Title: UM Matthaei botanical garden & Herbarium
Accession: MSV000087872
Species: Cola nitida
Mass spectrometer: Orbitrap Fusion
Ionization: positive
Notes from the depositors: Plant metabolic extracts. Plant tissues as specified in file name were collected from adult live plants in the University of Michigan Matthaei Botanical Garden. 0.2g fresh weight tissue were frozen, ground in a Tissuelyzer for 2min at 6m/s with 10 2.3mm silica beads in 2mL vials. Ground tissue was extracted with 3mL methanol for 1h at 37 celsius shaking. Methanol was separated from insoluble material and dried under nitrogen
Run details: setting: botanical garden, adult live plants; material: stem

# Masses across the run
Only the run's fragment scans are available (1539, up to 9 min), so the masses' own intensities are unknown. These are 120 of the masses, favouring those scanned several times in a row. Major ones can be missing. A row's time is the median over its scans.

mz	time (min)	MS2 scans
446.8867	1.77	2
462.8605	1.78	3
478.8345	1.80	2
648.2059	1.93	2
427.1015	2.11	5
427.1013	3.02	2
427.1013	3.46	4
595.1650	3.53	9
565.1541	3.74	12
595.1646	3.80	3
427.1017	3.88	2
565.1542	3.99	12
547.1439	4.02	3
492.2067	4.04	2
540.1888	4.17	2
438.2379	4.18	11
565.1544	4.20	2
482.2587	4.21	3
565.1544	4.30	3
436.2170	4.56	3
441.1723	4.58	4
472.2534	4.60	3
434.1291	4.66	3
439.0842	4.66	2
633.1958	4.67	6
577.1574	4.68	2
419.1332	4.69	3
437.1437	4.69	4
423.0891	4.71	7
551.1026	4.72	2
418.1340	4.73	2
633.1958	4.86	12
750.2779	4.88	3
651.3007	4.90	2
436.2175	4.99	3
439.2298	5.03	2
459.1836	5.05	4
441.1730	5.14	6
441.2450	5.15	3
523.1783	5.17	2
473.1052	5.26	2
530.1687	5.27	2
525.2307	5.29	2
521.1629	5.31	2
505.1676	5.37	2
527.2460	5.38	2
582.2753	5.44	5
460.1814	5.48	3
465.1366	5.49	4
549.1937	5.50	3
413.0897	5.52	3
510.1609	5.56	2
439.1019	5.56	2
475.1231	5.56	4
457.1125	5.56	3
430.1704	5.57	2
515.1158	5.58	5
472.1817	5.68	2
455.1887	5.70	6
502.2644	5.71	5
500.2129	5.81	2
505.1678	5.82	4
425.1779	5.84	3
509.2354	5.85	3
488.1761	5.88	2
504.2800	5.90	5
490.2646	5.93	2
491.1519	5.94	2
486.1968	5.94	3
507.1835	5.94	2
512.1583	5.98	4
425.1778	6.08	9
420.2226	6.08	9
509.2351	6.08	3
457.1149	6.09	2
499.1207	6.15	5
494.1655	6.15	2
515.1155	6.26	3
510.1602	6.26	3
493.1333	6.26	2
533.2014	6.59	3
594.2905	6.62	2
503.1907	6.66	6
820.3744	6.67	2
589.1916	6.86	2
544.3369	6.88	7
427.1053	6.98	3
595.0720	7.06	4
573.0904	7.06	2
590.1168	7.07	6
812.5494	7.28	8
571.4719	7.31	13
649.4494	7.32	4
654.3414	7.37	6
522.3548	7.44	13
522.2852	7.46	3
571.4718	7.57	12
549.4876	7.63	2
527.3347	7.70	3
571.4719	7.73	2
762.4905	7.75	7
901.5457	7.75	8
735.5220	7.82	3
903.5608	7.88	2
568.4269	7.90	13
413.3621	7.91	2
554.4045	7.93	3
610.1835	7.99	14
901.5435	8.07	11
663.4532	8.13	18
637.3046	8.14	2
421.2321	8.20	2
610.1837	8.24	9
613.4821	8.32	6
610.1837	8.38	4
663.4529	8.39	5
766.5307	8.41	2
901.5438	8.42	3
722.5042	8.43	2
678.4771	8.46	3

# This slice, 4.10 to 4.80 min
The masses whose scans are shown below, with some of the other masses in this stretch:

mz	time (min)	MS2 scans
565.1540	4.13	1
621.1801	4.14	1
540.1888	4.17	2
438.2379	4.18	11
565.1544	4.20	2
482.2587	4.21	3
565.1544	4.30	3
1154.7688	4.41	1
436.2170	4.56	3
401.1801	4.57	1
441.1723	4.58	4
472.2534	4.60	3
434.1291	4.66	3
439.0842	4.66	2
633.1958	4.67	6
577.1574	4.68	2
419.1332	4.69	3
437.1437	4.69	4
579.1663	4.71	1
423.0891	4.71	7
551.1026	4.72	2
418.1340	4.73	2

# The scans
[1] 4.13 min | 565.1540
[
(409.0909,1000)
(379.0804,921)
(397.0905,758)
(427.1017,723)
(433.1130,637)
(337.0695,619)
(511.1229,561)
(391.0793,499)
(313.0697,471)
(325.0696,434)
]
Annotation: Composition C26H29O14+; not identified further. Estimated probability 1.00.
Assigned peaks:
- 313.0697: C17H13O6+
- 325.0696: C18H13O6+
- 337.0695: C19H13O6+
- 397.0905: C21H17O8+
- 427.1017: C22H19O9+
- 433.1130: C21H21O10+
- 511.1229: C26H23O11+ loss of 3 H2O

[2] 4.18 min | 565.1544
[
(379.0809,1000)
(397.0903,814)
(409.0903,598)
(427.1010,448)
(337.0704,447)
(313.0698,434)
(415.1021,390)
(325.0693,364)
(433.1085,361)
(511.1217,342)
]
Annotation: Composition C26H29O14+; not identified further. Estimated probability 1.00. Likely class: Flavonoids.
Assigned peaks:
- 313.0698: C17H13O6+
- 325.0693: C18H13O6+
- 337.0704: C19H13O6+
- 397.0903: C21H17O8+
- 415.1021: C21H19O9+
- 427.1010: C22H19O9+
- 511.1217: C26H23O11+ loss of 3 H2O

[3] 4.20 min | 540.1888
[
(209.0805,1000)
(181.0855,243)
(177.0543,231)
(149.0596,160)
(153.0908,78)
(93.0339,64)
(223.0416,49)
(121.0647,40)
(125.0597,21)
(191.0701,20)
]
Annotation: Formula candidates: C28H30NO10+, score 0.15; C19H35NNaO15+, score 0.14; C25H34NO10S+, score 0.08. Fragments with one fitting formula: 93.0339 C6H5O+.

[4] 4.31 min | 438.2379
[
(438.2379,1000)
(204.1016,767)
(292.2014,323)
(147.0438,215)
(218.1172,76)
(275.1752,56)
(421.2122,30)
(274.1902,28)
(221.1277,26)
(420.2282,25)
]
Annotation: Formula C25H31N3O4, ion [M+H]+. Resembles Dicoumaroyl Spermidine (O=C(C=Cc1ccc(O)cc1)NCCCCNCCCNC(=O)C=Cc1ccc(O)cc1) but not peak for peak; possibly an isomer. Belongs to Benzenoids / Benzene and substituted derivatives.
Assigned peaks:
- 147.0438: C9H7O2+
- 204.1016: C12H14NO2+
- 221.1277: C12H17N2O2+
- 275.1752: C16H23N2O2+
- 292.2014: C16H26N3O2+
- 420.2282: C25H30N3O3+ loss of H2O
- 421.2122: C25H29N2O4+ loss of NH3
- 438.2379: C25H32N3O4+ precursor

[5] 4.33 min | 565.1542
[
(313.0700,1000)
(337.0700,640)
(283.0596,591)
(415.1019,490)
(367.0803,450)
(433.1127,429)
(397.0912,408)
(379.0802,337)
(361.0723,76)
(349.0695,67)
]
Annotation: C26H29O14+; most likely C26H28O14 as [M+H]+. No structure assigned. Estimated probability 0.96.
Possible structures for C26H28O14 [M+H]+ (probability):
- O=c1cc(-c2ccc(O)cc2)oc2c(C3OC(CO)C(O)C(O)C3OC3OCC(O)C(O)C3O)c(O)cc(O)c12 (0.34)
- Isovitexin 2''-O-arabinoside, O=c1cc(-c2ccc(O)cc2)oc2cc(O)c(C3OC(CO)C(O)C(O)C3OC3OCC(O)C(O)C3O)c(O)c12 (0.13)
- not listed (0.53)
Assigned peaks:
- 283.0596: C16H11O5+
- 313.0700: C17H13O6+
- 337.0700: C19H13O6+
- 367.0803: C20H15O7+
- 397.0912: C21H17O8+
- 415.1019: C21H19O9+
- 433.1127: C21H21O10+

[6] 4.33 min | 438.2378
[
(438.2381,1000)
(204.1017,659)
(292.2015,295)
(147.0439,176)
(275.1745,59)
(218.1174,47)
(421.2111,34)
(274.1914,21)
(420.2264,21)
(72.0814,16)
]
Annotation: [M+H]+ of C25H31N3O4. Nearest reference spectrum Dicoumaroyl Spermidine, O=C(C=Cc1ccc(O)cc1)NCCCCNCCCNC(=O)C=Cc1ccc(O)cc1; the fit is partial, so an isomer is as likely. Compound class: Benzenoids / Benzene and substituted derivatives.
Assigned peaks:
- 72.0814: C4H10N+
- 147.0439: C9H7O2+
- 204.1017: C12H14NO2+
- 274.1914: C16H24N3O+
- 275.1745: C16H23N2O2+
- 292.2015: C16H26N3O2+
- 420.2264: C25H30N3O3+ loss of H2O
- 421.2111: C25H29N2O4+ loss of NH3
- 438.2381: C25H32N3O4+ precursor

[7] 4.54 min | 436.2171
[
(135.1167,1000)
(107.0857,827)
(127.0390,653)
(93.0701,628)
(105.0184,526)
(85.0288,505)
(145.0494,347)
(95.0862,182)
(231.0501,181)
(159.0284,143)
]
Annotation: C19H34NO10+; most likely C19H30O10 as [M+NH4]+. No structure assigned. Estimated probability 0.99.
Possible structures for C19H30O10 [M+NH4]+ (probability):
- CC(C)C1=CC(OC2OC(COC(=O)CC(=O)O)C(O)C(O)C2O)C(C)(O)CC1 (0.11)
- CC(C)C1=C(OC2OC(COC(=O)CC(=O)O)C(O)C(O)C2O)CC(C)(O)CC1 (0.04)
- not listed (0.85)
Assigned peaks:
- 85.0288: C4H5O2+
- 93.0701: C7H9+
- 95.0862: C7H11+
- 105.0184: C3H5O4+
- 107.0857: C8H11+
- 127.0390: C6H7O3+
- 135.1167: C10H15+
- 145.0494: C6H9O4+
- 159.0284: C6H7O5+
- 231.0501: C9H11O7+

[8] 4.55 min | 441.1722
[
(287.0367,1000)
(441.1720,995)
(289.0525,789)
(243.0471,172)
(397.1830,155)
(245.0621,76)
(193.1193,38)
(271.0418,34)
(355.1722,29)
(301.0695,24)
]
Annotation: Comes out with scan 7, and the two masses fit one molecule, C19H30O10, as [M+NH4]+ there and [M+Na]+ here. That would make the ion C19H30NaO10+.
Assigned peaks:
- 243.0471: C8H12NaO7+
- 287.0367: C9H12NaO9+
- 289.0525: C9H14NaO9+
- 397.1830: C18H30NaO8+ loss of CO2
- 441.1720: C19H30NaO10+ precursor

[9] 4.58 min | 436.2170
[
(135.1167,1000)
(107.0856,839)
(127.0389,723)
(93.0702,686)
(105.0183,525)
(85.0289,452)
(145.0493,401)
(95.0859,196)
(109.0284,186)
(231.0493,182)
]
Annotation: C19H34NO10+; most likely C19H30O10 as [M+NH4]+. No structure assigned. Estimated probability 0.99.
Possible structures for C19H30O10 [M+NH4]+ (probability):
- CC(C)C1=CC(OC2OC(COC(=O)CC(=O)O)C(O)C(O)C2O)C(C)(O)CC1 (0.11)
- CC(C)C1=C(OC2OC(COC(=O)CC(=O)O)C(O)C(O)C2O)CC(C)(O)CC1 (0.04)
- not listed (0.85)
Assigned peaks:
- 85.0289: C4H5O2+
- 93.0702: C7H9+
- 95.0859: C7H11+
- 105.0183: C3H5O4+
- 107.0856: C8H11+
- 109.0284: C6H5O2+
- 127.0389: C6H7O3+
- 135.1167: C10H15+
- 145.0493: C6H9O4+
- 231.0493: C9H11O7+

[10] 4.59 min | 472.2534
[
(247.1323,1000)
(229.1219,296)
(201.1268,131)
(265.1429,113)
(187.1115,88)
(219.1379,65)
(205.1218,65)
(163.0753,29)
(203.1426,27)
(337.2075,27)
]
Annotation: C23H38NO9+; most likely C23H34O9 as [M+NH4]+. No structure assigned. Estimated probability 0.97. Likely class: Prenol lipids.
Assigned peaks:
- 187.1115: C13H15O+
- 201.1268: C14H17O+
- 205.1218: C13H17O2+
- 219.1379: C14H19O2+
- 229.1219: C15H17O2+
- 247.1323: C15H19O3+
- 265.1429: C15H21O4+

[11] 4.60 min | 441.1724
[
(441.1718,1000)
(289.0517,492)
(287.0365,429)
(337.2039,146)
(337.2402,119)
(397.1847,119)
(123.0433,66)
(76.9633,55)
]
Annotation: Comes out with scan 7, and together they fit one molecule, C19H30O10, as [M+NH4]+ there and [M+Na]+ here. The ion is then C19H30NaO10+.

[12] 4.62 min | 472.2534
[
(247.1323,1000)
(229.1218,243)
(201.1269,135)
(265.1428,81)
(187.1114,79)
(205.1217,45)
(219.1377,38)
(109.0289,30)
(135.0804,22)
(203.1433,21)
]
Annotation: C23H38NO9+; most likely C23H34O9 as [M+NH4]+. No structure assigned. Estimated probability 0.97. Likely class: Prenol lipids.
Assigned peaks:
- 187.1114: C13H15O+
- 201.1269: C14H17O+
- 205.1217: C13H17O2+
- 229.1218: C15H17O2+
- 247.1323: C15H19O3+
- 265.1428: C15H21O4+

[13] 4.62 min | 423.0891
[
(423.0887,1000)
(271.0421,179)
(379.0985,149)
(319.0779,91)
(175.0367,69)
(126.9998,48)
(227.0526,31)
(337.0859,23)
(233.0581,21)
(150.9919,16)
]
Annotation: C17H20NaO11+; most likely C17H20O11 as [M+Na]+. No structure assigned. Estimated probability 0.95.
Assigned peaks:
- 126.9998: C3H4NaO4+
- 175.0367: C8H8NaO3+
- 227.0526: C8H12NaO6+
- 271.0421: C9H12NaO8+
- 319.0779: C14H16NaO7+
- 379.0985: C16H20NaO9+ loss of CO2
- 423.0887: C17H20NaO11+ precursor

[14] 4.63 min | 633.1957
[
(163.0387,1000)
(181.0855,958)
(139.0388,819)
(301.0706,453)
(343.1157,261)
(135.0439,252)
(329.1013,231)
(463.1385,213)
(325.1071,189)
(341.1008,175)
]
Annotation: C34H33O12+; most likely C34H32O12 as [M+H]+. No structure assigned. Estimated probability 0.97.
Assigned peaks:
- 135.0439: C8H7O2+
- 139.0388: C7H7O3+
- 163.0387: C9H7O3+
- 181.0855: C10H13O3+
- 301.0706: C16H13O6+
- 325.1071: C19H17O5+
- 329.1013: C18H17O6+
- 341.1008: C19H17O6+
- 463.1385: C26H23O8+

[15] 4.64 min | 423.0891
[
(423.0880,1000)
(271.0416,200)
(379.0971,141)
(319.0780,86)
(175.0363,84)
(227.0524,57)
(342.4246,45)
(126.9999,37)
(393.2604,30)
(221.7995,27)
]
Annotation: C17H20NaO11+; most likely C17H20O11 as [M+Na]+. No structure assigned. Estimated probability 0.94.
Assigned peaks:
- 126.9999: C3H4NaO4+
- 175.0363: C8H8NaO3+
- 227.0524: C8H12NaO6+
- 271.0416: C9H12NaO8+
- 319.0780: C14H16NaO7+
- 423.0880: C17H20NaO11+ precursor

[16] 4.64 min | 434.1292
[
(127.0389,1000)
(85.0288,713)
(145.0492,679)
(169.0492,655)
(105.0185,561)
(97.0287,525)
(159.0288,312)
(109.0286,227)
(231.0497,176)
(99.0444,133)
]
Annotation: Composition C17H24NO12+; not identified further. Estimated probability 0.99.
Assigned peaks:
- 85.0288: C4H5O2+
- 97.0287: C5H5O2+
- 99.0444: C5H7O2+
- 105.0185: C3H5O4+
- 109.0286: C6H5O2+
- 127.0389: C6H7O3+
- 145.0492: C6H9O4+
- 159.0288: C6H7O5+
- 169.0492: C8H9O4+
- 231.0497: C9H11O7+

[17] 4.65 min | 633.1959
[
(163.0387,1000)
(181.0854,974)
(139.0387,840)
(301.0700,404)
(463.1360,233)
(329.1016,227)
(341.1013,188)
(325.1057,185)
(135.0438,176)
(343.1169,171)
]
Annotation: C34H33O12+; most likely C34H32O12 as [M+H]+. No structure assigned. Estimated probability 0.97.
Assigned peaks:
- 135.0438: C8H7O2+
- 139.0387: C7H7O3+
- 163.0387: C9H7O3+
- 181.0854: C10H13O3+
- 301.0700: C16H13O6+
- 325.1057: C19H17O5+
- 329.1016: C18H17O6+
- 341.1013: C19H17O6+
- 343.1169: C19H19O6+

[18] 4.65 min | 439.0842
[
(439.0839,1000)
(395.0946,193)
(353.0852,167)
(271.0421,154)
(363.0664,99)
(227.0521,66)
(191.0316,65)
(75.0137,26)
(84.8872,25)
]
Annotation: C17H20NaO12+; most likely C17H20O12 as [M+Na]+. No structure assigned. Estimated probability 0.96.
Assigned peaks:
- 191.0316: C8H8NaO4+
- 227.0521: C8H12NaO6+
- 271.0421: C9H12NaO8+
- 353.0852: C14H18NaO9+ loss of C3H2O3
- 395.0946: C16H20NaO10+ loss of CO2
- 439.0839: C17H20NaO12+ precursor

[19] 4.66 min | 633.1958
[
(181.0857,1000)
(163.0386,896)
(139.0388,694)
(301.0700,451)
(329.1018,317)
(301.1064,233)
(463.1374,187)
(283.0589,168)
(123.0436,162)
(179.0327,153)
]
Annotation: C34H33O12+; most likely C34H32O12 as [M+H]+. No structure assigned. Estimated probability 0.97.
Assigned peaks:
- 123.0436: C7H7O2+
- 139.0388: C7H7O3+
- 163.0386: C9H7O3+
- 181.0857: C10H13O3+
- 301.0700: C16H13O6+
- 301.1064: C17H17O5+
- 329.1018: C18H17O6+
- 463.1374: C26H23O8+

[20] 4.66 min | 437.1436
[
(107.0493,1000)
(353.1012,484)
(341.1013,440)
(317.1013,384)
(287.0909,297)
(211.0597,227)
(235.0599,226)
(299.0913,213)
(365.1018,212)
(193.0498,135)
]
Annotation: Likely Nothofagin, O=C(CCc1ccc(O)cc1)c1c(O)cc(O)c(C2OC(CO)C(O)C(O)C2O)c1O or a close isomer (C21H24O10, [M+H]+). Estimated probability 0.74. Likely class: Linear 1,3-diarylpropanoids.
Possible structures for C21H24O10 [M+H]+ (probability):
- Nothofagin, O=C(CCc1ccc(O)cc1)c1c(O)cc(O)c(C2OC(CO)C(O)C(O)C2O)c1O (0.47)
- Phloridzin, O=C(CCc1ccc(O)cc1)c1c(O)cc(O)cc1OC1OC(CO)C(O)C(O)C1O (0.03)
- not listed (0.50)
Assigned peaks:
- 107.0493: C7H7O+
- 193.0498: C10H9O4+
- 211.0597: C10H11O5+
- 235.0599: C12H11O5+
- 287.0909: C16H15O5+
- 299.0913: C17H15O5+
- 317.1013: C17H17O6+
- 341.1013: C19H17O6+
- 353.1012: C20H17O6+
- 365.1018: C21H17O6+

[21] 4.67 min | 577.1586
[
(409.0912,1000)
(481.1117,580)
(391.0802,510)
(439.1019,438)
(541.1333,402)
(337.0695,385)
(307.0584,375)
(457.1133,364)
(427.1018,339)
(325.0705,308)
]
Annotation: Composition C27H29O14+; not identified further. Estimated probability 1.00.
Possible structures for C27H30O15 [M+H-H2O]+ (probability):
- Vicenin 2, O=c1cc(-c2ccc(O)cc2)oc2c(C3OC(CO)C(O)C(O)C3O)c(O)c(C3OC(CO)C(O)C(O)C3O)c(O)c12 (0.20)
- O=c1c(-c2ccc(O)cc2)coc2c(C3OC(CO)C(O)C(O)C3O)c(O)c(C3OC(CO)C(O)C(O)C3O)c(O)c12 (0.06)
- not listed (0.74)
Assigned peaks:
- 325.0705: C18H13O6+
- 337.0695: C19H13O6+
- 409.0912: C22H17O8+
- 427.1018: C22H19O9+
- 439.1019: C23H19O9+
- 457.1133: C23H21O10+
- 481.1117: C25H21O10+
- 541.1333: C27H25O12+ loss of 2 H2O

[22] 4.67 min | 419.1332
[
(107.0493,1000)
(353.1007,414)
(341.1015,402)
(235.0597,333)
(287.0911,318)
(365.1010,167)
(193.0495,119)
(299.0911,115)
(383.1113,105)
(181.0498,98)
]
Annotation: Comes out with scan 20, and the two masses fit one molecule, C21H24O10, as [M+H]+ there and [M+H-H2O]+ here. Likely Nothofagin, O=C(CCc1ccc(O)cc1)c1c(O)cc(O)c(C2OC(CO)C(O)C(O)C2O)c1O or a close isomer (C21H24O10, [M+H-H2O]+). Estimated probability 0.82.
Possible structures for C21H24O10 [M+H-H2O]+ (probability):
- Nothofagin, O=C(CCc1ccc(O)cc1)c1c(O)cc(O)c(C2OC(CO)C(O)C(O)C2O)c1O (0.36)
- Phloridzin, O=C(CCc1ccc(O)cc1)c1c(O)cc(O)cc1OC1OC(CO)C(O)C(O)C1O (0.04)
- not listed (0.60)
Assigned peaks:
- 107.0493: C7H7O+
- 181.0498: C9H9O4+
- 193.0495: C10H9O4+
- 235.0597: C12H11O5+
- 287.0911: C16H15O5+
- 299.0911: C17H15O5+
- 341.1015: C19H17O6+ loss of C2H6O3
- 353.1007: C20H17O6+
- 365.1010: C21H17O6+ loss of 3 H2O
- 383.1113: C21H19O7+ loss of 2 H2O

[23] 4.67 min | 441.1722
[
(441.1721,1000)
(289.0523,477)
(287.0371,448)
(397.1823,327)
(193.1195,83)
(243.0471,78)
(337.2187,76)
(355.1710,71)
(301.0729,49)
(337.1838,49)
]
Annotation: Elutes with scan 7, and together they fit one molecule, C19H30O10, as [M+NH4]+ there and [M+Na]+ here. That would make the ion C19H30NaO10+.
Assigned peaks:
- 193.1195: C10H18NaO2+
- 243.0471: C8H12NaO7+
- 287.0371: C9H12NaO9+
- 289.0523: C9H14NaO9+
- 397.1823: C18H30NaO8+ loss of CO2
- 441.1721: C19H30NaO10+ precursor

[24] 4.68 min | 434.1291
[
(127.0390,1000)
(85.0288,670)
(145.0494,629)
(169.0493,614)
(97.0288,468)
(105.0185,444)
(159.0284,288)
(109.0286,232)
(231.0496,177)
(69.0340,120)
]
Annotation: Appears at about the same time as scan 18, and together they fit one molecule, C17H20O12, as [M+Na]+ there and [M+NH4]+ here. That would make the ion C17H24NO12+.
Assigned peaks:
- 69.0340: C4H5O+
- 85.0288: C4H5O2+
- 97.0288: C5H5O2+
- 105.0185: C3H5O4+
- 109.0286: C6H5O2+
- 127.0390: C6H7O3+
- 145.0494: C6H9O4+
- 159.0284: C6H7O5+
- 169.0493: C8H9O4+
- 231.0496: C9H11O7+

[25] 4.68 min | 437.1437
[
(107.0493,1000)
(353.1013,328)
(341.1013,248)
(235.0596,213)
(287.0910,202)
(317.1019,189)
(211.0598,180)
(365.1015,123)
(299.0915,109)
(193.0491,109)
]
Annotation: Likely Nothofagin, O=C(CCc1ccc(O)cc1)c1c(O)cc(O)c(C2OC(CO)C(O)C(O)C2O)c1O or a close isomer (C21H24O10, [M+H]+). Estimated probability 0.74. Likely class: Linear 1,3-diarylpropanoids.
Possible structures for C21H24O10 [M+H]+ (probability):
- Nothofagin, O=C(CCc1ccc(O)cc1)c1c(O)cc(O)c(C2OC(CO)C(O)C(O)C2O)c1O (0.47)
- Phloridzin, O=C(CCc1ccc(O)cc1)c1c(O)cc(O)cc1OC1OC(CO)C(O)C(O)C1O (0.03)
- not listed (0.50)
Assigned peaks:
- 107.0493: C7H7O+
- 193.0491: C10H9O4+
- 211.0598: C10H11O5+
- 235.0596: C12H11O5+
- 287.0910: C16H15O5+
- 299.0915: C17H15O5+
- 317.1019: C17H17O6+
- 341.1013: C19H17O6+
- 353.1013: C20H17O6+
- 365.1015: C21H17O6+

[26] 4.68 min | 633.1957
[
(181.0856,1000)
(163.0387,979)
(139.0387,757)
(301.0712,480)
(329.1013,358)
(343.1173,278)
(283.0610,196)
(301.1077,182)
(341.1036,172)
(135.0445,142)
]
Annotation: C34H33O12+; most likely C34H32O12 as [M+H]+. No structure assigned. Estimated probability 0.97.
Assigned peaks:
- 135.0445: C8H7O2+
- 139.0387: C7H7O3+
- 163.0387: C9H7O3+
- 181.0856: C10H13O3+
- 283.0610: C16H11O5+
- 301.0712: C16H13O6+
- 301.1077: C17H17O5+
- 329.1013: C18H17O6+
- 341.1036: C19H17O6+
- 343.1173: C19H19O6+

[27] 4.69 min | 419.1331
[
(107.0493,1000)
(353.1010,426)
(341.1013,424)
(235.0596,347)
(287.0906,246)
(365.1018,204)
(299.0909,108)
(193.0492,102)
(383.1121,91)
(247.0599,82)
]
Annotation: Comes out with scan 20, and the two masses fit one molecule, C21H24O10, as [M+H]+ there and [M+H-H2O]+ here. Likely Nothofagin, O=C(CCc1ccc(O)cc1)c1c(O)cc(O)c(C2OC(CO)C(O)C(O)C2O)c1O or a close isomer (C21H24O10, [M+H-H2O]+). Estimated probability 0.82. Likely class: Linear 1,3-diarylpropanoids.
Possible structures for C21H24O10 [M+H-H2O]+ (probability):
- Nothofagin, O=C(CCc1ccc(O)cc1)c1c(O)cc(O)c(C2OC(CO)C(O)C(O)C2O)c1O (0.36)
- Phloridzin, O=C(CCc1ccc(O)cc1)c1c(O)cc(O)cc1OC1OC(CO)C(O)C(O)C1O (0.04)
- not listed (0.60)
Assigned peaks:
- 107.0493: C7H7O+
- 193.0492: C10H9O4+
- 235.0596: C12H11O5+
- 247.0599: C13H11O5+
- 287.0906: C16H15O5+
- 299.0909: C17H15O5+
- 341.1013: C19H17O6+ loss of C2H6O3
- 353.1010: C20H17O6+
- 365.1018: C21H17O6+ loss of 3 H2O
- 383.1121: C21H19O7+ loss of 2 H2O

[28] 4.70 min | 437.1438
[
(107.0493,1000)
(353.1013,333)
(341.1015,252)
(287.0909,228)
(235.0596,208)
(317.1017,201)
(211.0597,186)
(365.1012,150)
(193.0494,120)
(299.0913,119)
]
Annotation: Likely Nothofagin, O=C(CCc1ccc(O)cc1)c1c(O)cc(O)c(C2OC(CO)C(O)C(O)C2O)c1O or a close isomer (C21H24O10, [M+H]+). Estimated probability 0.74. Likely class: Linear 1,3-diarylpropanoids.
Possible structures for C21H24O10 [M+H]+ (probability):
- Nothofagin, O=C(CCc1ccc(O)cc1)c1c(O)cc(O)c(C2OC(CO)C(O)C(O)C2O)c1O (0.47)
- Phloridzin, O=C(CCc1ccc(O)cc1)c1c(O)cc(O)cc1OC1OC(CO)C(O)C(O)C1O (0.03)
- not listed (0.50)
Assigned peaks:
- 107.0493: C7H7O+
- 193.0494: C10H9O4+
- 211.0597: C10H11O5+
- 235.0596: C12H11O5+
- 287.0909: C16H15O5+
- 299.0913: C17H15O5+
- 317.1017: C17H17O6+
- 341.1015: C19H17O6+
- 353.1013: C20H17O6+
- 365.1012: C21H17O6+

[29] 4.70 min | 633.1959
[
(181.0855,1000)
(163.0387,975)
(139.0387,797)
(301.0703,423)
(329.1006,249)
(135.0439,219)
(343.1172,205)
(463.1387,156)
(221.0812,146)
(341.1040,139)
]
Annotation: C34H33O12+; most likely C34H32O12 as [M+H]+. No structure assigned. Estimated probability 0.96.
Assigned peaks:
- 135.0439: C8H7O2+
- 139.0387: C7H7O3+
- 163.0387: C9H7O3+
- 181.0855: C10H13O3+
- 221.0812: C12H13O4+
- 301.0703: C16H13O6+
- 329.1006: C18H17O6+
- 341.1040: C19H17O6+
- 343.1172: C19H19O6+
- 463.1387: C26H23O8+

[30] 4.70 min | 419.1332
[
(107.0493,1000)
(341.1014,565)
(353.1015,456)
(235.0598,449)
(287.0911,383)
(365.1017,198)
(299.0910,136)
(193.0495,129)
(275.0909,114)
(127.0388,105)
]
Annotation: Comes out with scan 20, and together they fit one molecule, C21H24O10, as [M+H]+ there and [M+H-H2O]+ here. Likely Nothofagin, O=C(CCc1ccc(O)cc1)c1c(O)cc(O)c(C2OC(CO)C(O)C(O)C2O)c1O or a close isomer (C21H24O10, [M+H-H2O]+). Estimated probability 0.81. Likely class: Linear 1,3-diarylpropanoids.
Possible structures for C21H24O10 [M+H-H2O]+ (probability):
- Nothofagin, O=C(CCc1ccc(O)cc1)c1c(O)cc(O)c(C2OC(CO)C(O)C(O)C2O)c1O (0.35)
- Phloridzin, O=C(CCc1ccc(O)cc1)c1c(O)cc(O)cc1OC1OC(CO)C(O)C(O)C1O (0.04)
- not listed (0.61)
Assigned peaks:
- 107.0493: C7H7O+
- 127.0388: C6H7O3+
- 193.0495: C10H9O4+
- 235.0598: C12H11O5+
- 275.0909: C15H15O5+
- 287.0911: C16H15O5+
- 299.0910: C17H15O5+
- 341.1014: C19H17O6+ loss of C2H6O3
- 353.1015: C20H17O6+
- 365.1017: C21H17O6+ loss of 3 H2O

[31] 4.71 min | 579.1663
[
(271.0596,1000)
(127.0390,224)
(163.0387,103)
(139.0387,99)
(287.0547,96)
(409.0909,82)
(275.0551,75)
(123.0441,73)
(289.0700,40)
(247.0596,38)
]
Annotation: Best ion formula, uncertain: C25H32NaO14+. This scan alone may not settle the call. Estimated probability 0.73.
Assigned peaks:
- 123.0441: C7H7O2+
- 127.0390: C6H7O3+
- 139.0387: C7H7O3+
- 163.0387: C9H7O3+
- 271.0596: C15H11O5+
- 275.0551: C14H11O6+
- 287.0547: C15H11O6+
- 409.0909: C22H17O8+

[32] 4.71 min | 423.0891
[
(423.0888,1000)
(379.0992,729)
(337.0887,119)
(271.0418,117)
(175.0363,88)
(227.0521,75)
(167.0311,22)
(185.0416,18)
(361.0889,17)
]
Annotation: C17H20NaO11+; most likely C17H20O11 as [M+Na]+. No structure assigned. Estimated probability 0.99. Likely class: Organooxygen compounds.
Possible structures for C17H20O11 [M+Na]+ (probability):
- COC(=O)c1ccccc1OC1OC(COC(=O)CC(=O)O)C(O)C(O)C1O (in silico) (0.21)
- not listed (0.79)
Assigned peaks:
- 175.0363: C8H8NaO3+
- 227.0521: C8H12NaO6+
- 271.0418: C9H12NaO8+
- 337.0887: C14H18NaO8+ loss of C3H2O3
- 379.0992: C16H20NaO9+ loss of CO2
- 423.0888: C17H20NaO11+ precursor

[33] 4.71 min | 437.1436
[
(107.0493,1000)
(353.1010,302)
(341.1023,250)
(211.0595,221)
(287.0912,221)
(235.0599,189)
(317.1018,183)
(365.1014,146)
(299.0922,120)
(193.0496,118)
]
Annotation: Likely Nothofagin, O=C(CCc1ccc(O)cc1)c1c(O)cc(O)c(C2OC(CO)C(O)C(O)C2O)c1O or a close isomer (C21H24O10, [M+H]+). Estimated probability 0.74. Likely class: Linear 1,3-diarylpropanoids.
Possible structures for C21H24O10 [M+H]+ (probability):
- Nothofagin, O=C(CCc1ccc(O)cc1)c1c(O)cc(O)c(C2OC(CO)C(O)C(O)C2O)c1O (0.47)
- Phloridzin, O=C(CCc1ccc(O)cc1)c1c(O)cc(O)cc1OC1OC(CO)C(O)C(O)C1O (0.03)
- not listed (0.50)
Assigned peaks:
- 107.0493: C7H7O+
- 193.0496: C10H9O4+
- 211.0595: C10H11O5+
- 235.0599: C12H11O5+
- 287.0912: C16H15O5+
- 299.0922: C17H15O5+
- 317.1018: C17H17O6+
- 341.1023: C19H17O6+
- 353.1010: C20H17O6+
- 365.1014: C21H17O6+

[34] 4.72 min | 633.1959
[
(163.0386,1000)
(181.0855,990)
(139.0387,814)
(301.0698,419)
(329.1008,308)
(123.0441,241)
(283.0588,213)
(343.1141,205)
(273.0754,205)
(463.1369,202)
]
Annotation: C34H33O12+; most likely C34H32O12 as [M+H]+. No structure assigned. Estimated probability 0.97.
Assigned peaks:
- 123.0441: C7H7O2+
- 139.0387: C7H7O3+
- 163.0386: C9H7O3+
- 181.0855: C10H13O3+
- 273.0754: C15H13O5+
- 301.0698: C16H13O6+
- 329.1008: C18H17O6+
- 463.1369: C26H23O8+

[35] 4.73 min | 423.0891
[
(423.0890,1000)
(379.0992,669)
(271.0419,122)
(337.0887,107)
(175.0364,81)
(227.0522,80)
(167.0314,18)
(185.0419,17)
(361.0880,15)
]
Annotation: C17H20NaO11+; most likely C17H20O11 as [M+Na]+. No structure assigned. Estimated probability 0.99. Likely class: Organooxygen compounds.
Possible structures for C17H20O11 [M+Na]+ (probability):
- COC(=O)c1ccccc1OC1OC(COC(=O)CC(=O)O)C(O)C(O)C1O (in silico) (0.21)
- not listed (0.79)
Assigned peaks:
- 175.0364: C8H8NaO3+
- 227.0522: C8H12NaO6+
- 271.0419: C9H12NaO8+
- 337.0887: C14H18NaO8+ loss of C3H2O3
- 379.0992: C16H20NaO9+ loss of CO2
- 423.0890: C17H20NaO11+ precursor

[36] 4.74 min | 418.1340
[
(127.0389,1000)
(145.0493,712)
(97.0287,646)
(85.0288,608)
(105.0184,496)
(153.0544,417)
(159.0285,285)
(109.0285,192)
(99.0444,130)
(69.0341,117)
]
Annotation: Appears at about the same time as scan 13, and together they fit one molecule, C17H20O11, as [M+Na]+ there and [M+NH4]+ here. The ion is then C17H24NO11+.
Possible structures for C17H20O11 [M+NH4]+ (probability):
- COC(=O)c1ccccc1OC1OC(COC(=O)CC(=O)O)C(O)C(O)C1O (in silico) (0.11)
- not listed (0.89)
Assigned peaks:
- 69.0341: C4H5O+
- 85.0288: C4H5O2+
- 97.0287: C5H5O2+
- 99.0444: C5H7O2+
- 105.0184: C3H5O4+
- 109.0285: C6H5O2+
- 127.0389: C6H7O3+
- 145.0493: C6H9O4+
- 153.0544: C8H9O3+
- 159.0285: C6H7O5+

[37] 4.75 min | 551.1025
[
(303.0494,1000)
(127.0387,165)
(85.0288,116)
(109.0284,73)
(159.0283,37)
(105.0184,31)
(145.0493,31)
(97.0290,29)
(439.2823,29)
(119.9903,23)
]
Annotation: Level 2: Quercetin 3-O-malonylglucoside | C24H22O15 | [M+H]+ | O=C(O)CC(=O)OCC1OC(Oc2c(-c3ccc(O)c(O)c3)oc3cc(O)cc(O)c3c2=O)C(O)C(O)C1O Isomers are not excluded. Compound class: Phenylpropanoids and polyketides > Flavonoids.
Assigned peaks:
- 85.0288: C4H5O2+
- 97.0290: C5H5O2+
- 105.0184: C3H5O4+
- 109.0284: C6H5O2+
- 127.0387: C6H7O3+
- 145.0493: C6H9O4+
- 159.0283: C6H7O5+
- 303.0494: C15H11O7+

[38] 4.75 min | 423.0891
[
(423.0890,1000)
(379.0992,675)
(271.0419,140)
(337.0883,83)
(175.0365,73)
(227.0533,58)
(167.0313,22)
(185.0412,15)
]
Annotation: C17H20NaO11+; most likely C17H20O11 as [M+Na]+. No structure assigned. Estimated probability 0.99. Likely class: Organooxygen compounds.
Possible structures for C17H20O11 [M+Na]+ (probability):
- COC(=O)c1ccccc1OC1OC(COC(=O)CC(=O)O)C(O)C(O)C1O (in silico) (0.21)
- not listed (0.79)
Assigned peaks:
- 175.0365: C8H8NaO3+
- 227.0533: C8H12NaO6+
- 271.0419: C9H12NaO8+
- 337.0883: C14H18NaO8+ loss of C3H2O3
- 379.0992: C16H20NaO9+ loss of CO2
- 423.0890: C17H20NaO11+ precursor

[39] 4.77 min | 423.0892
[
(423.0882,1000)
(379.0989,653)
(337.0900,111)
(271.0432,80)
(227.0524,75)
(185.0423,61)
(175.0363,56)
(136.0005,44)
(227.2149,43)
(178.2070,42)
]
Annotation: C17H20NaO11+; most likely C17H20O11 as [M+Na]+. No structure assigned. Estimated probability 0.97. Likely class: Organooxygen compounds.
Possible structures for C17H20O11 [M+Na]+ (probability):
- COC(=O)c1ccccc1OC1OC(COC(=O)CC(=O)O)C(O)C(O)C1O (in silico) (0.21)
- not listed (0.79)
Assigned peaks:
- 175.0363: C8H8NaO3+
- 185.0423: C6H10NaO5+
- 227.0524: C8H12NaO6+
- 271.0432: C9H12NaO8+
- 337.0900: C14H18NaO8+ loss of C3H2O3
- 379.0989: C16H20NaO9+ loss of CO2
- 423.0882: C17H20NaO11+ precursor

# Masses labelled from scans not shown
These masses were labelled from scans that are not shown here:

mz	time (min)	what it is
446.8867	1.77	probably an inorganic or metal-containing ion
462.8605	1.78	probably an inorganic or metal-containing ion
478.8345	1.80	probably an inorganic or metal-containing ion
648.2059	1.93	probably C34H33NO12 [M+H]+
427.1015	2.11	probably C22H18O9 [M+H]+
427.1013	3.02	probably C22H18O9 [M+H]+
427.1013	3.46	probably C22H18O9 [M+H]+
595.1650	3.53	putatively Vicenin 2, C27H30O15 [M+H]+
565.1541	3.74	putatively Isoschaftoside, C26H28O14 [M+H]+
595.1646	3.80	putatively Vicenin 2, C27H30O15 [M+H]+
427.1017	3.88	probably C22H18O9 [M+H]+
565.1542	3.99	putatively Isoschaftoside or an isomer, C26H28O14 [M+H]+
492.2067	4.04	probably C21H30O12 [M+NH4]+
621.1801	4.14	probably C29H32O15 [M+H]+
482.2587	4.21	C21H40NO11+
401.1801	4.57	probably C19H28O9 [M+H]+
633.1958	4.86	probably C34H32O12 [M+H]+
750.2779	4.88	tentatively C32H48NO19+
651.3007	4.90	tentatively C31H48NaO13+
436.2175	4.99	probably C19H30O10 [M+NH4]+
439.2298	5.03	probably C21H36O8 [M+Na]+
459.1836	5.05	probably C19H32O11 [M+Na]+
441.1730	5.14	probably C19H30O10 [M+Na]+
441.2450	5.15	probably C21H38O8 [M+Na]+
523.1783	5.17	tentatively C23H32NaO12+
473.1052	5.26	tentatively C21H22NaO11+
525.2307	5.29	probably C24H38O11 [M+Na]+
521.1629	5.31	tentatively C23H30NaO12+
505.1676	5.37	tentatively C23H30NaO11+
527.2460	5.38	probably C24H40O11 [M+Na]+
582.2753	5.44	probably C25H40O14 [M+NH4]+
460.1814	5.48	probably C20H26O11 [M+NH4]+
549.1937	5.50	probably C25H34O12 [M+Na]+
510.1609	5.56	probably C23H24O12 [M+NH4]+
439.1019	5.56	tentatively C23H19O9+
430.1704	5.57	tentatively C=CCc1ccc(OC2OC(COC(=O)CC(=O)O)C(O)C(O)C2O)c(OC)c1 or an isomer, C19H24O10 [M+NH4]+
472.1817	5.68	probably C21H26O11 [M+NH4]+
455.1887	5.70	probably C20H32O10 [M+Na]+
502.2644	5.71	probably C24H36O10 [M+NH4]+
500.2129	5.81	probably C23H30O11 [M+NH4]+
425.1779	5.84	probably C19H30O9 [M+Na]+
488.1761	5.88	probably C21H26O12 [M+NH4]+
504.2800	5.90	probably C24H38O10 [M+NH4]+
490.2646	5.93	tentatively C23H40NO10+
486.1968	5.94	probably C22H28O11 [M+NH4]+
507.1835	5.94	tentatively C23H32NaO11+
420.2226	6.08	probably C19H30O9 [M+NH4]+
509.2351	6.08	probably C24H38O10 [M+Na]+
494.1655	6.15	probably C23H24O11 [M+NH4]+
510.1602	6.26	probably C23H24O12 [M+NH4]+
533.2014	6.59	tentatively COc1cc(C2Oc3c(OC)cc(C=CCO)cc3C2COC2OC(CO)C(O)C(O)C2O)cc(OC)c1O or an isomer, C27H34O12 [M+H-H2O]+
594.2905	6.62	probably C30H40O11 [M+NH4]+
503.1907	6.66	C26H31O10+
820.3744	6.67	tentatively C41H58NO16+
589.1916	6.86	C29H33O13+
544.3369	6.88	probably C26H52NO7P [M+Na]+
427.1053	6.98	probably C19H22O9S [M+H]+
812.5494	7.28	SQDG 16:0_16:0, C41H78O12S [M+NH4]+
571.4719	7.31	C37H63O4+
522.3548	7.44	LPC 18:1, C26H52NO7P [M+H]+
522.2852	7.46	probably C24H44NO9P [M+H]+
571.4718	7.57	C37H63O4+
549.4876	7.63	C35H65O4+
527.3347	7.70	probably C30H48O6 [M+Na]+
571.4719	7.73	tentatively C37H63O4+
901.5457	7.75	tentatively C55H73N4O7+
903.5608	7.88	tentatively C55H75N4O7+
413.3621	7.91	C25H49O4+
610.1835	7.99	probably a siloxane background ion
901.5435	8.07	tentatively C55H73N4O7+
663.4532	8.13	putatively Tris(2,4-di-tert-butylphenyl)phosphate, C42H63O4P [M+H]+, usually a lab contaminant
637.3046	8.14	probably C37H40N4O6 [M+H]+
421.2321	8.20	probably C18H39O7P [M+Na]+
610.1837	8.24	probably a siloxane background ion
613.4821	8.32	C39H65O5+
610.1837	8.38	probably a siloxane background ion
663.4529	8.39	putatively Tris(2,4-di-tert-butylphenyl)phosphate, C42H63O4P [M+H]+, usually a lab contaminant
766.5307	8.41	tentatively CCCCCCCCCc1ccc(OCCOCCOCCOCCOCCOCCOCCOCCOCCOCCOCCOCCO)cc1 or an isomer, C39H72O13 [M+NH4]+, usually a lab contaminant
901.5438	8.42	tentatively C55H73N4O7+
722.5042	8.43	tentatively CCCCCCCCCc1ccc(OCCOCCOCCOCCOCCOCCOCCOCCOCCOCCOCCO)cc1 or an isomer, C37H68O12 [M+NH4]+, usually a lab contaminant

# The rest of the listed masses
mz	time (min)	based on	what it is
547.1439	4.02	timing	probably [M+H-H2O]+ of the molecule that gives 565.1542 (putatively Isoschaftoside or an isomer)
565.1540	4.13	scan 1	C26H29O14+
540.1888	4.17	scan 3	no label
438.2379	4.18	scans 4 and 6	tentatively Dicoumaroyl Spermidine or an isomer, C25H31N3O4 [M+H]+
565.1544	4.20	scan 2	C26H29O14+
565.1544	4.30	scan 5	probably C26H28O14 [M+H]+
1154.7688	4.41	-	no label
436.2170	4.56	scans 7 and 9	probably C19H30O10 [M+NH4]+
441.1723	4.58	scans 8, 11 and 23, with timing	probably [M+Na]+ of the molecule that gives 436.2170 (C19H30O10)
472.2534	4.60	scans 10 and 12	probably C23H34O9 [M+NH4]+
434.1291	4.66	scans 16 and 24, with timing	probably [M+NH4]+ of the molecule that gives 439.0842 (C17H20O12)
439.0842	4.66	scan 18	probably C17H20O12 [M+Na]+
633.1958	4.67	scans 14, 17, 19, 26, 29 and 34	probably C34H32O12 [M+H]+
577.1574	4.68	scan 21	C27H29O14+
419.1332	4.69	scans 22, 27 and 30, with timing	probably [M+H-H2O]+ of the molecule that gives 437.1437 (likely Nothofagin or an isomer)
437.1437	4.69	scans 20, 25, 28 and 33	likely Nothofagin or an isomer, C21H24O10 [M+H]+
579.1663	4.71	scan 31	tentatively C25H32NaO14+
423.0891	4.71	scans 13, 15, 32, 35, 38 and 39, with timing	probably [M+Na]+ of the molecule that gives 418.1340 (C17H20O11)
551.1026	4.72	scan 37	putatively Quercetin 3-O-malonylglucoside or an isomer, C24H22O15 [M+H]+
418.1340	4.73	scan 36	probably C17H20O11 [M+NH4]+
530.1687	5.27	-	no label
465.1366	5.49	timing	probably [M+Na]+ of the molecule that gives 460.1814 (C20H26O11)
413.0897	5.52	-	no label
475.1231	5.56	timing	probably [M+H-H2O]+ of the molecule that gives 510.1609 (C23H24O12)
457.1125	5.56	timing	probably [M+H-2H2O]+ of the molecule that gives 510.1609 (C23H24O12)
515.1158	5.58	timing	probably [M+Na]+ of the molecule that gives 510.1609 (C23H24O12)
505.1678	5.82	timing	probably [M+Na]+ of the molecule that gives 500.2129 (C23H30O11)
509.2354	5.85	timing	probably [M+Na]+ of the molecule that gives 504.2800 (C24H38O10)
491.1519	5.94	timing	probably [M+Na]+ of the molecule that gives 486.1968 (C22H28O11)
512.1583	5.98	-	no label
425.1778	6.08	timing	probably [M+Na]+ of the molecule that gives 420.2226 (C19H30O9)
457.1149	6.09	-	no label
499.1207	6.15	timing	probably [M+Na]+ of the molecule that gives 494.1655 (C23H24O11)
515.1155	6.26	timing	probably [M+Na]+ of the molecule that gives 510.1602 (C23H24O12)
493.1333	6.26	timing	probably [M+H]+ of the molecule that gives 510.1602 (C23H24O12)
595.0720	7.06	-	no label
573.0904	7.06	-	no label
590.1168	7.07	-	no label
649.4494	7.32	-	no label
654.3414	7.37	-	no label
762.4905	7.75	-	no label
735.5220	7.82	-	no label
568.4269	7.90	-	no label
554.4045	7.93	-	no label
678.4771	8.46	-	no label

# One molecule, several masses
- At 3.99 min, 2 masses probably come from one molecule, putatively Isoschaftoside or an isomer (C26H28O14): 565.1542 [M+H]+ and 547.1439 [M+H-H2O]+.
- At 4.56 min, 2 masses probably come from one molecule, C19H30O10: 436.2170 [M+NH4]+ and 441.1723 [M+Na]+.
- At 4.66 min, 2 masses probably come from one molecule, C17H20O12: 439.0842 [M+Na]+ and 434.1291 [M+NH4]+.
- At 4.69 min, 2 masses probably come from one molecule, likely Nothofagin or an isomer (C21H24O10): 437.1437 [M+H]+ and 419.1332 [M+H-H2O]+.
- At 4.73 min, 2 masses probably come from one molecule, C17H20O11: 418.1340 [M+NH4]+ and 423.0891 [M+Na]+.
- At 5.48 min, 2 masses probably come from one molecule, C20H26O11: 460.1814 [M+NH4]+ and 465.1366 [M+Na]+.
- At 5.56 min, 4 masses probably come from one molecule, C23H24O12: 510.1609 [M+NH4]+, 515.1158 [M+Na]+, 475.1231 [M+H-H2O]+ and 457.1125 [M+H-2H2O]+.
- At 5.81 min, 2 masses probably come from one molecule, C23H30O11: 500.2129 [M+NH4]+ and 505.1678 [M+Na]+.
- At 5.90 min, 2 masses probably come from one molecule, C24H38O10: 504.2800 [M+NH4]+ and 509.2354 [M+Na]+.
- At 5.94 min, 2 masses probably come from one molecule, C22H28O11: 486.1968 [M+NH4]+ and 491.1519 [M+Na]+.
- At 6.08 min, 2 masses probably come from one molecule, C19H30O9: 420.2226 [M+NH4]+ and 425.1778 [M+Na]+.
- At 6.15 min, 2 masses probably come from one molecule, C23H24O11: 494.1655 [M+NH4]+ and 499.1207 [M+Na]+.
- At 6.26 min, 3 masses probably come from one molecule, C23H24O12: 510.1602 [M+NH4]+, 493.1333 [M+H]+ and 515.1155 [M+Na]+.